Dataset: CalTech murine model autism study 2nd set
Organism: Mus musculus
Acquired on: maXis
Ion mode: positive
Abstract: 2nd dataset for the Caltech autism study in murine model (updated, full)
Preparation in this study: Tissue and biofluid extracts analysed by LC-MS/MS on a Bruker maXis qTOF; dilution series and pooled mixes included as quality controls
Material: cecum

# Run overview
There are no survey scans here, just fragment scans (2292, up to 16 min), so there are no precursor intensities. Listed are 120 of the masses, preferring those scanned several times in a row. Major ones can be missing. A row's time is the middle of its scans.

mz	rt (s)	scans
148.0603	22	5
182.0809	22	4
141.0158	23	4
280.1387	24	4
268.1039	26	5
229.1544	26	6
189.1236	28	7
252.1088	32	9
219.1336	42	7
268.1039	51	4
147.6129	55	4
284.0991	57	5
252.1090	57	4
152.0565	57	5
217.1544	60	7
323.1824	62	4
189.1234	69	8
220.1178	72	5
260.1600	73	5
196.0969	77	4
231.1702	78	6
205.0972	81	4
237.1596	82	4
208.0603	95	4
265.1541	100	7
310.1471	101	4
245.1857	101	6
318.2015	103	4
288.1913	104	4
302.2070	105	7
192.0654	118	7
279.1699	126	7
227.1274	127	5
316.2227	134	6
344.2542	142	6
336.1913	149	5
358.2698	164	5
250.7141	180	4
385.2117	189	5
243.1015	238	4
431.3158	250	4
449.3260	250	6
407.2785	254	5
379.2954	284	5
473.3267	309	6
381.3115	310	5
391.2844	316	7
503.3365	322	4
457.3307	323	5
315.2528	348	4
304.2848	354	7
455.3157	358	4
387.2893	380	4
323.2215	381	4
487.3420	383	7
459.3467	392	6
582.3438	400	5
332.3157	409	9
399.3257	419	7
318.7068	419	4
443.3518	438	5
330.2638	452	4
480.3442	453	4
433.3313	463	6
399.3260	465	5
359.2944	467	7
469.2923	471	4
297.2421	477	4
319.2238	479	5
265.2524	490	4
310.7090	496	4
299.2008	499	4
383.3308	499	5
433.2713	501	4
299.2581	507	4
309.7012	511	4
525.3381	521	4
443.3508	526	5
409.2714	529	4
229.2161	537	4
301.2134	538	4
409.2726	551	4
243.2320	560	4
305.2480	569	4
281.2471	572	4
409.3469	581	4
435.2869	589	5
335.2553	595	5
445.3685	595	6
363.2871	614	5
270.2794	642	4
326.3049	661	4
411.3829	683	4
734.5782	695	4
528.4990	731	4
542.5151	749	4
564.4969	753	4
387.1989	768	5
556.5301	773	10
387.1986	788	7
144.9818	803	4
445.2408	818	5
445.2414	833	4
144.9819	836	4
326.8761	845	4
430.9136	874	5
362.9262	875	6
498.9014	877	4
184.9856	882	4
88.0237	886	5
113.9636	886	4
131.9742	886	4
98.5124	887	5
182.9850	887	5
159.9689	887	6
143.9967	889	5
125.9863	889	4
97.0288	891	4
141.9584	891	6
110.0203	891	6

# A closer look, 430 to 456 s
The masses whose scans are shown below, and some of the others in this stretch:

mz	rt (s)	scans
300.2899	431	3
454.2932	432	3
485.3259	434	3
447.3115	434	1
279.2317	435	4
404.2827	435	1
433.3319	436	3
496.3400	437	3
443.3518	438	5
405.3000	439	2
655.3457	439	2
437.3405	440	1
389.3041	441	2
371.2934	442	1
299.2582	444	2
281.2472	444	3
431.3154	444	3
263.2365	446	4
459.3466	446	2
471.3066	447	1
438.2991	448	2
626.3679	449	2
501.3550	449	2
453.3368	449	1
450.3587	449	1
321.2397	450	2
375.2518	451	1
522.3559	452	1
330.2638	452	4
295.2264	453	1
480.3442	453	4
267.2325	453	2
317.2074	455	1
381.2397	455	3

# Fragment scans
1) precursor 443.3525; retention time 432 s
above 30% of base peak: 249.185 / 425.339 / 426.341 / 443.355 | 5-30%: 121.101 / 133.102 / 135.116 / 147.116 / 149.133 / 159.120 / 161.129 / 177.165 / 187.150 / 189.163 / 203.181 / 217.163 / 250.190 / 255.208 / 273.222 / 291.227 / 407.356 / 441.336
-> Ion formula C29H47O3+; adduct and structure open.
Peak assignments:
m/z 121.101 C9H13+
m/z 133.102 C10H13+
m/z 147.116 C11H15+
m/z 149.133 C11H17+
m/z 177.165 C13H21+
m/z 189.163 C14H21+
m/z 203.181 C15H23+
m/z 249.185 C16H25O2+
m/z 273.222 C19H29O+
m/z 425.339 C29H45O2+
m/z 443.355 C29H47O3+ (precursor)

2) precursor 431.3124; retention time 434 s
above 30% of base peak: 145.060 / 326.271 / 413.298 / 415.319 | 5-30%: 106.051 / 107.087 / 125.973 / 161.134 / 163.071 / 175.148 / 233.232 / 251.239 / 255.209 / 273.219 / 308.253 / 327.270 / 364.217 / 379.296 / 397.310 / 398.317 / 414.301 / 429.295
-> Best ion formula, uncertain: C22H43N2O6+.
Peak assignments:
m/z 106.051 C3H8NO3+
m/z 107.087 C8H11+
m/z 145.060 C5H9N2O3+
m/z 163.071 C5H11N2O4+
m/z 175.148 C13H19+
m/z 255.209 C14H27N2O2+
m/z 326.271 C19H36NO3+
m/z 413.298 C22H41N2O5+

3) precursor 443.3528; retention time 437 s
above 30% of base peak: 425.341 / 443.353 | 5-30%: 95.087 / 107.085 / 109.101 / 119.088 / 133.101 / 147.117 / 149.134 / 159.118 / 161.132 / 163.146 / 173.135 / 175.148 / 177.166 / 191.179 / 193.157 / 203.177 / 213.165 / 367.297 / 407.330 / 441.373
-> Ion C29H47O3+, likely [M+H]+ of C29H46O3; structure open.
Peak assignments:
m/z 95.087 C7H11+
m/z 107.085 C8H11+
m/z 109.101 C8H13+
m/z 133.101 C10H13+
m/z 147.117 C11H15+
m/z 149.134 C11H17+
m/z 159.118 C12H15+
m/z 161.132 C12H17+
m/z 175.148 C13H19+
m/z 191.179 C14H23+
m/z 213.165 C16H21+
m/z 367.297 C26H39O+
m/z 407.330 C29H43O+
m/z 425.341 C29H45O2+
m/z 443.353 C29H47O3+ (precursor)

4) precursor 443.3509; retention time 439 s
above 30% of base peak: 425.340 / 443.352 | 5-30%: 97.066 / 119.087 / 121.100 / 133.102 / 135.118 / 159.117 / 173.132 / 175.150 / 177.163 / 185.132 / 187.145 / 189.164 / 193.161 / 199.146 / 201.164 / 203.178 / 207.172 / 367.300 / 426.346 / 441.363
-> Ion C29H47O3+, likely [M+H]+ of C29H46O3; structure open.
Peak assignments:
m/z 97.066 C6H9O+
m/z 119.087 C9H11+
m/z 121.100 C9H13+
m/z 133.102 C10H13+
m/z 159.117 C12H15+
m/z 173.132 C13H17+
m/z 177.163 C13H21+
m/z 185.132 C14H17+
m/z 189.164 C14H21+
m/z 201.164 C15H21+
m/z 203.178 C15H23+
m/z 367.300 C26H39O+
m/z 425.340 C29H45O2+
m/z 443.352 C29H47O3+ (precursor)

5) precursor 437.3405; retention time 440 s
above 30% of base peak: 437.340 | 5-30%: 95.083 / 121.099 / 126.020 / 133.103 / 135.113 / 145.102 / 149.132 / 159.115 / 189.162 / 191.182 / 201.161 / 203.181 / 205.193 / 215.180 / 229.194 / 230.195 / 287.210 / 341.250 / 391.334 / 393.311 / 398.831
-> Ion formula C30H45O2+; adduct and structure open.

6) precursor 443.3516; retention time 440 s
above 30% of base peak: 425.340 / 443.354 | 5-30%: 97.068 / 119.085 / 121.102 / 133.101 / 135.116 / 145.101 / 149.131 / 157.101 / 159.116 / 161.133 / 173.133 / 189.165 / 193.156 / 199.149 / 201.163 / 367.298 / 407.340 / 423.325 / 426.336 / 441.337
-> Best ion formula, uncertain: C29H47O3+.
Peak assignments:
m/z 119.085 C9H11+
m/z 121.102 C9H13+
m/z 133.101 C10H13+
m/z 135.116 C10H15+
m/z 145.101 C11H13+
m/z 157.101 C12H13+
m/z 159.116 C12H15+
m/z 161.133 C12H17+
m/z 173.133 C13H17+
m/z 189.165 C14H21+
m/z 199.149 C15H19+
m/z 201.163 C15H21+
m/z 367.298 C26H39O+
m/z 425.340 C29H45O2+
m/z 443.354 C29H47O3+ (precursor)

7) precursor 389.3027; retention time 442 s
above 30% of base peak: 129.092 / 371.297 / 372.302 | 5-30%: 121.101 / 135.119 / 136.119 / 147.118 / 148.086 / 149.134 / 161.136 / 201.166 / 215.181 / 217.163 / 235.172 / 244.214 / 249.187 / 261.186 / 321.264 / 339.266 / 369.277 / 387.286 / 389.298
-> Ion formula C25H41O3+; adduct and structure open. A better scan would help confirm this.
Peak assignments:
m/z 121.101 C9H13+
m/z 129.092 C7H13O2+
m/z 147.118 C11H15+
m/z 149.134 C11H17+
m/z 215.181 C16H23+
m/z 261.186 C17H25O2+
m/z 371.297 C25H39O2+
Possible structures for C25H40O3 [M+H]+ (probability):
7% COC(=O)CCC(C)C1CCC2C3CCC4CC(O)CCC4(C)C3=CCC12C
6% COC(=O)CCC(C)C1CCC2C3CC=C4CC(O)CCC4(C)C3CCC12C
3% COC1CCC2(C)C(=CCC3C2CCC2(C)C(C(C)CCC(=O)O)CCC32)C1
84% not listed

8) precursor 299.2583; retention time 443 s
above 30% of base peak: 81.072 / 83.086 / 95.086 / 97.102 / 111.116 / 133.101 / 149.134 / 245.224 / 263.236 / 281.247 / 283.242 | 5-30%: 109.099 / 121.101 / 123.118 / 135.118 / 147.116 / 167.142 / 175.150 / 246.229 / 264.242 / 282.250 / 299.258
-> Ion formula C18H35O3+; adduct and structure open.
Peak assignments:
m/z 83.086 C6H11+
m/z 95.086 C7H11+
m/z 97.102 C7H13+
m/z 111.116 C8H15+
m/z 121.101 C9H13+
m/z 123.118 C9H15+
m/z 133.101 C10H13+
m/z 135.118 C10H15+
m/z 147.116 C11H15+
m/z 149.134 C11H17+
m/z 167.142 C11H19O+
m/z 263.236 C18H31O+
m/z 281.247 C18H33O2+
m/z 299.258 C18H35O3+ (precursor)

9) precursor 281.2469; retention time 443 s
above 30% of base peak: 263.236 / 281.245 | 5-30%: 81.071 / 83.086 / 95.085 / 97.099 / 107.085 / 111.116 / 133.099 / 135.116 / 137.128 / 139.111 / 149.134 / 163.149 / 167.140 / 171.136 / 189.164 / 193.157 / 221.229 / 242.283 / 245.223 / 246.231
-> Ion formula C18H33O2+; adduct and structure open.

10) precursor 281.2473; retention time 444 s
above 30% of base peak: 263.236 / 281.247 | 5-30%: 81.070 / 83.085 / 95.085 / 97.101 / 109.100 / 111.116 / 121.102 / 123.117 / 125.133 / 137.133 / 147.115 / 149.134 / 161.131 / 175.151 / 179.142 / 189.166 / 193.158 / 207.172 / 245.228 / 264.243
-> Ion C18H33O2+, likely [M+H]+ of C18H32O2; structure open. Class: Fatty Acyls.
Peak assignments:
m/z 81.070 C6H9+
m/z 83.085 C6H11+
m/z 95.085 C7H11+
m/z 97.101 C7H13+
m/z 111.116 C8H15+
m/z 121.102 C9H13+
m/z 123.117 C9H15+
m/z 125.133 C9H17+
m/z 137.133 C10H17+
m/z 149.134 C11H17+
m/z 179.142 C12H19O+
m/z 193.158 C13H21O+
m/z 245.228 C18H29+
m/z 263.236 C18H31O+
m/z 281.247 C18H33O2+ (precursor)

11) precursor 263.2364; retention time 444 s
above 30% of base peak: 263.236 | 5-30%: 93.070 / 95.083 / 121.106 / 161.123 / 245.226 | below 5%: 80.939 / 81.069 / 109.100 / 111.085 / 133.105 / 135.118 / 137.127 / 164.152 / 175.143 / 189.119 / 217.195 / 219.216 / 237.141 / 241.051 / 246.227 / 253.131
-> Ion formula C18H31O+; adduct and structure open.

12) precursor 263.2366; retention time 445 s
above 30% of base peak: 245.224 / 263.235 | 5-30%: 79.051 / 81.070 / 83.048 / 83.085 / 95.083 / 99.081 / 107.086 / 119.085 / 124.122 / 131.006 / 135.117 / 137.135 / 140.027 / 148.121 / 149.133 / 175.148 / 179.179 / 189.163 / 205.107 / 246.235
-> Ion formula C18H31O+; adduct and structure open.

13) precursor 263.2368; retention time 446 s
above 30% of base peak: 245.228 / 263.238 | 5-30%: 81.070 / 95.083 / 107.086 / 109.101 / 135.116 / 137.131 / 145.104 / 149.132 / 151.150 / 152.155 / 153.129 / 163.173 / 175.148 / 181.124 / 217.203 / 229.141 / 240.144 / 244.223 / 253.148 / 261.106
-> Ion formula C18H31O+; adduct and structure open.

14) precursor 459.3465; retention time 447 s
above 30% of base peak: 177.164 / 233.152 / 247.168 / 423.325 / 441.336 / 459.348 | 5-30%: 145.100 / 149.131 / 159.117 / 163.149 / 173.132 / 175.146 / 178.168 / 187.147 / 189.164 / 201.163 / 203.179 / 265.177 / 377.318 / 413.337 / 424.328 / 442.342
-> Ion C29H47O4+, likely [M+H]+ of C29H46O4; structure open.
Peak assignments:
m/z 149.131 C11H17+
m/z 159.117 C12H15+
m/z 163.149 C12H19+
m/z 173.132 C13H17+
m/z 177.164 C13H21+
m/z 187.147 C14H19+
m/z 189.164 C14H21+
m/z 201.163 C15H21+
m/z 203.179 C15H23+
m/z 233.152 C15H21O2+
m/z 247.168 C16H23O2+
m/z 377.318 C28H41+
m/z 423.325 C29H43O2+
m/z 441.336 C29H45O3+
m/z 459.348 C29H47O4+ (precursor)

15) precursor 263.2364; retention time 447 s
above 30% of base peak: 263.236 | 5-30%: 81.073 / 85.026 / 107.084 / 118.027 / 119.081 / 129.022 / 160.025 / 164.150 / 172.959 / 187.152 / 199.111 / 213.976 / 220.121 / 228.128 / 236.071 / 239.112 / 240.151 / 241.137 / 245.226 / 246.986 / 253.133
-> Best ion formula, uncertain: C18H31O+.

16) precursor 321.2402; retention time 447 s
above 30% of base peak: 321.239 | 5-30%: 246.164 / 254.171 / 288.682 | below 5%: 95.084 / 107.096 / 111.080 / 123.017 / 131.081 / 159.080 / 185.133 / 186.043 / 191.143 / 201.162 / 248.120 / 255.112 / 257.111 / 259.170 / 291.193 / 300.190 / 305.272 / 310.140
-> Ion formula C18H34NaO3+; adduct and structure open. Another ion of the same compound would help confirm this.

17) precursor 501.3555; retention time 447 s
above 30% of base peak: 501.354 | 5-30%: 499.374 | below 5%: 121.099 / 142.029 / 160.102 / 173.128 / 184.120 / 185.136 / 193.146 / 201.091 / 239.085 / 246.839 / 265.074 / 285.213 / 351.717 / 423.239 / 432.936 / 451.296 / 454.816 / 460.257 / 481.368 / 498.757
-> Best ion formula, uncertain: C29H50NaO5+. Another ion of the same compound would help confirm this.

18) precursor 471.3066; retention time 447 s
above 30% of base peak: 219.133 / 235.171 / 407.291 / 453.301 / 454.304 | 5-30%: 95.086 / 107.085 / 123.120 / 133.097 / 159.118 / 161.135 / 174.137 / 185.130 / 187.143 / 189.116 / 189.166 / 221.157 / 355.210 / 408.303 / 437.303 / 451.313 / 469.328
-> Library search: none. No formula scored well. Neutral losses: CH2O2 + H2O to 407.291. Small ions: 159.118 C12H15+, 95.086 C7H11+.

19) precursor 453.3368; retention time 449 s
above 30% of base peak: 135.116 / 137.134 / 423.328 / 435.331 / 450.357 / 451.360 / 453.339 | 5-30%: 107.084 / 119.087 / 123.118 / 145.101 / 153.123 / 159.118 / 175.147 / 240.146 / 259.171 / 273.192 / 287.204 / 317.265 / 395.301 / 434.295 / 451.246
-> Ion formula C30H45O3+; adduct and structure open. Some main peaks are unassigned, so the spectrum may be mixed.

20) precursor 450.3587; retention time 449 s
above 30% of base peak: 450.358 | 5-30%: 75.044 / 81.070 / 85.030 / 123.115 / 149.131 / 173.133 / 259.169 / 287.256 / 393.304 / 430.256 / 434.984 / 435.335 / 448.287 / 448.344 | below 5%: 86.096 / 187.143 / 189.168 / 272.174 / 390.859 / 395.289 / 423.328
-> Best ion formula, uncertain: C27H48NO4+.

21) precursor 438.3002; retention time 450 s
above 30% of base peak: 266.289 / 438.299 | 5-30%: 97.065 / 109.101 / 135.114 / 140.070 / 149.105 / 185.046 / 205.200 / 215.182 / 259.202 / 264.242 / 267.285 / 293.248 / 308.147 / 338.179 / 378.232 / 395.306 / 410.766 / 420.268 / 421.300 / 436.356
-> Ion formula C21H45NO6P+; adduct and structure open. A better scan would help confirm this.

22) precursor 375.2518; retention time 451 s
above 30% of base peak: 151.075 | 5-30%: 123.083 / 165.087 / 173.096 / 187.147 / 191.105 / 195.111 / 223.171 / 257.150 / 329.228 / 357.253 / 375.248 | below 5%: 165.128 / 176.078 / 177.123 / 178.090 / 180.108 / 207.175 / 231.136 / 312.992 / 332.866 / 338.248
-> Ion formula C23H35O4+; adduct and structure open. A better scan would help confirm this.
Peak assignments:
m/z 151.075 C9H11O2+
m/z 165.128 C11H17O+
m/z 173.096 C12H13O+
m/z 191.105 C12H15O2+
m/z 207.175 C14H23O+
m/z 223.171 C14H23O2+

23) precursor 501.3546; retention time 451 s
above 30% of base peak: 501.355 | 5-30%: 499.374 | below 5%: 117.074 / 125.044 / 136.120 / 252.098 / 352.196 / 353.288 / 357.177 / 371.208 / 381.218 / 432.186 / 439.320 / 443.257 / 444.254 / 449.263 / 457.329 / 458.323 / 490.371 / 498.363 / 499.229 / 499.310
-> Ion formula C29H50NaO5+; adduct and structure open. Another ion of the same compound would help confirm this.

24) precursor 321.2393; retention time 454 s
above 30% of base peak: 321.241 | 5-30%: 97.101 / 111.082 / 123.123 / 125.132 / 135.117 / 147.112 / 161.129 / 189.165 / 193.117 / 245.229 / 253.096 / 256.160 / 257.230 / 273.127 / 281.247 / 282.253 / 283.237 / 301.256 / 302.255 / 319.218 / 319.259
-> Best ion formula, uncertain: C18H34NaO3+. Another ion of the same compound would help confirm this.

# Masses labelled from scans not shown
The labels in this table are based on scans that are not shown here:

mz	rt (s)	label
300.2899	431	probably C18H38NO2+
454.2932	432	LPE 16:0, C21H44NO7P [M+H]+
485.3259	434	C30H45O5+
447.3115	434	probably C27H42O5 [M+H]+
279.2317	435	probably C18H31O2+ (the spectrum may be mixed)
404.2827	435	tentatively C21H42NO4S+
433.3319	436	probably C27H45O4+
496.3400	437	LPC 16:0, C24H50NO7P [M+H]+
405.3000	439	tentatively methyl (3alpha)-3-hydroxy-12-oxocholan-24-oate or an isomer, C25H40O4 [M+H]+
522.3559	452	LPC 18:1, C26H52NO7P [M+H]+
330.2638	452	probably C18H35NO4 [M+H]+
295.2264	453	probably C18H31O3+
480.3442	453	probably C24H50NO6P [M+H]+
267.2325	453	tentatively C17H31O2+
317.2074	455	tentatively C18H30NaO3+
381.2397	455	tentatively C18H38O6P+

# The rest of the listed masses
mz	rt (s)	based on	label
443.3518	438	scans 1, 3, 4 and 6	probably C29H46O3 [M+H]+
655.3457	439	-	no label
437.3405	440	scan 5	probably C30H45O2+
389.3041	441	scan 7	probably C25H41O3+
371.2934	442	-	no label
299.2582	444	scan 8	C18H35O3+
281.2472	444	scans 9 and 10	probably C18H32O2 [M+H]+
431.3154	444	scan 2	tentatively C22H43N2O6+
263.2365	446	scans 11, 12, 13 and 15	probably C18H31O+
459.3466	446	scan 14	probably C29H46O4 [M+H]+
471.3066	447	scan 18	no label
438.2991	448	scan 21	probably C21H45NO6P+
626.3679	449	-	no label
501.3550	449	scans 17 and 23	tentatively C29H50NaO5+
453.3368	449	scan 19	probably C30H45O3+ (the spectrum may be mixed)
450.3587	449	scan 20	tentatively C27H48NO4+
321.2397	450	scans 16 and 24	probably C18H34NaO3+
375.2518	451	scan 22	probably C23H35O4+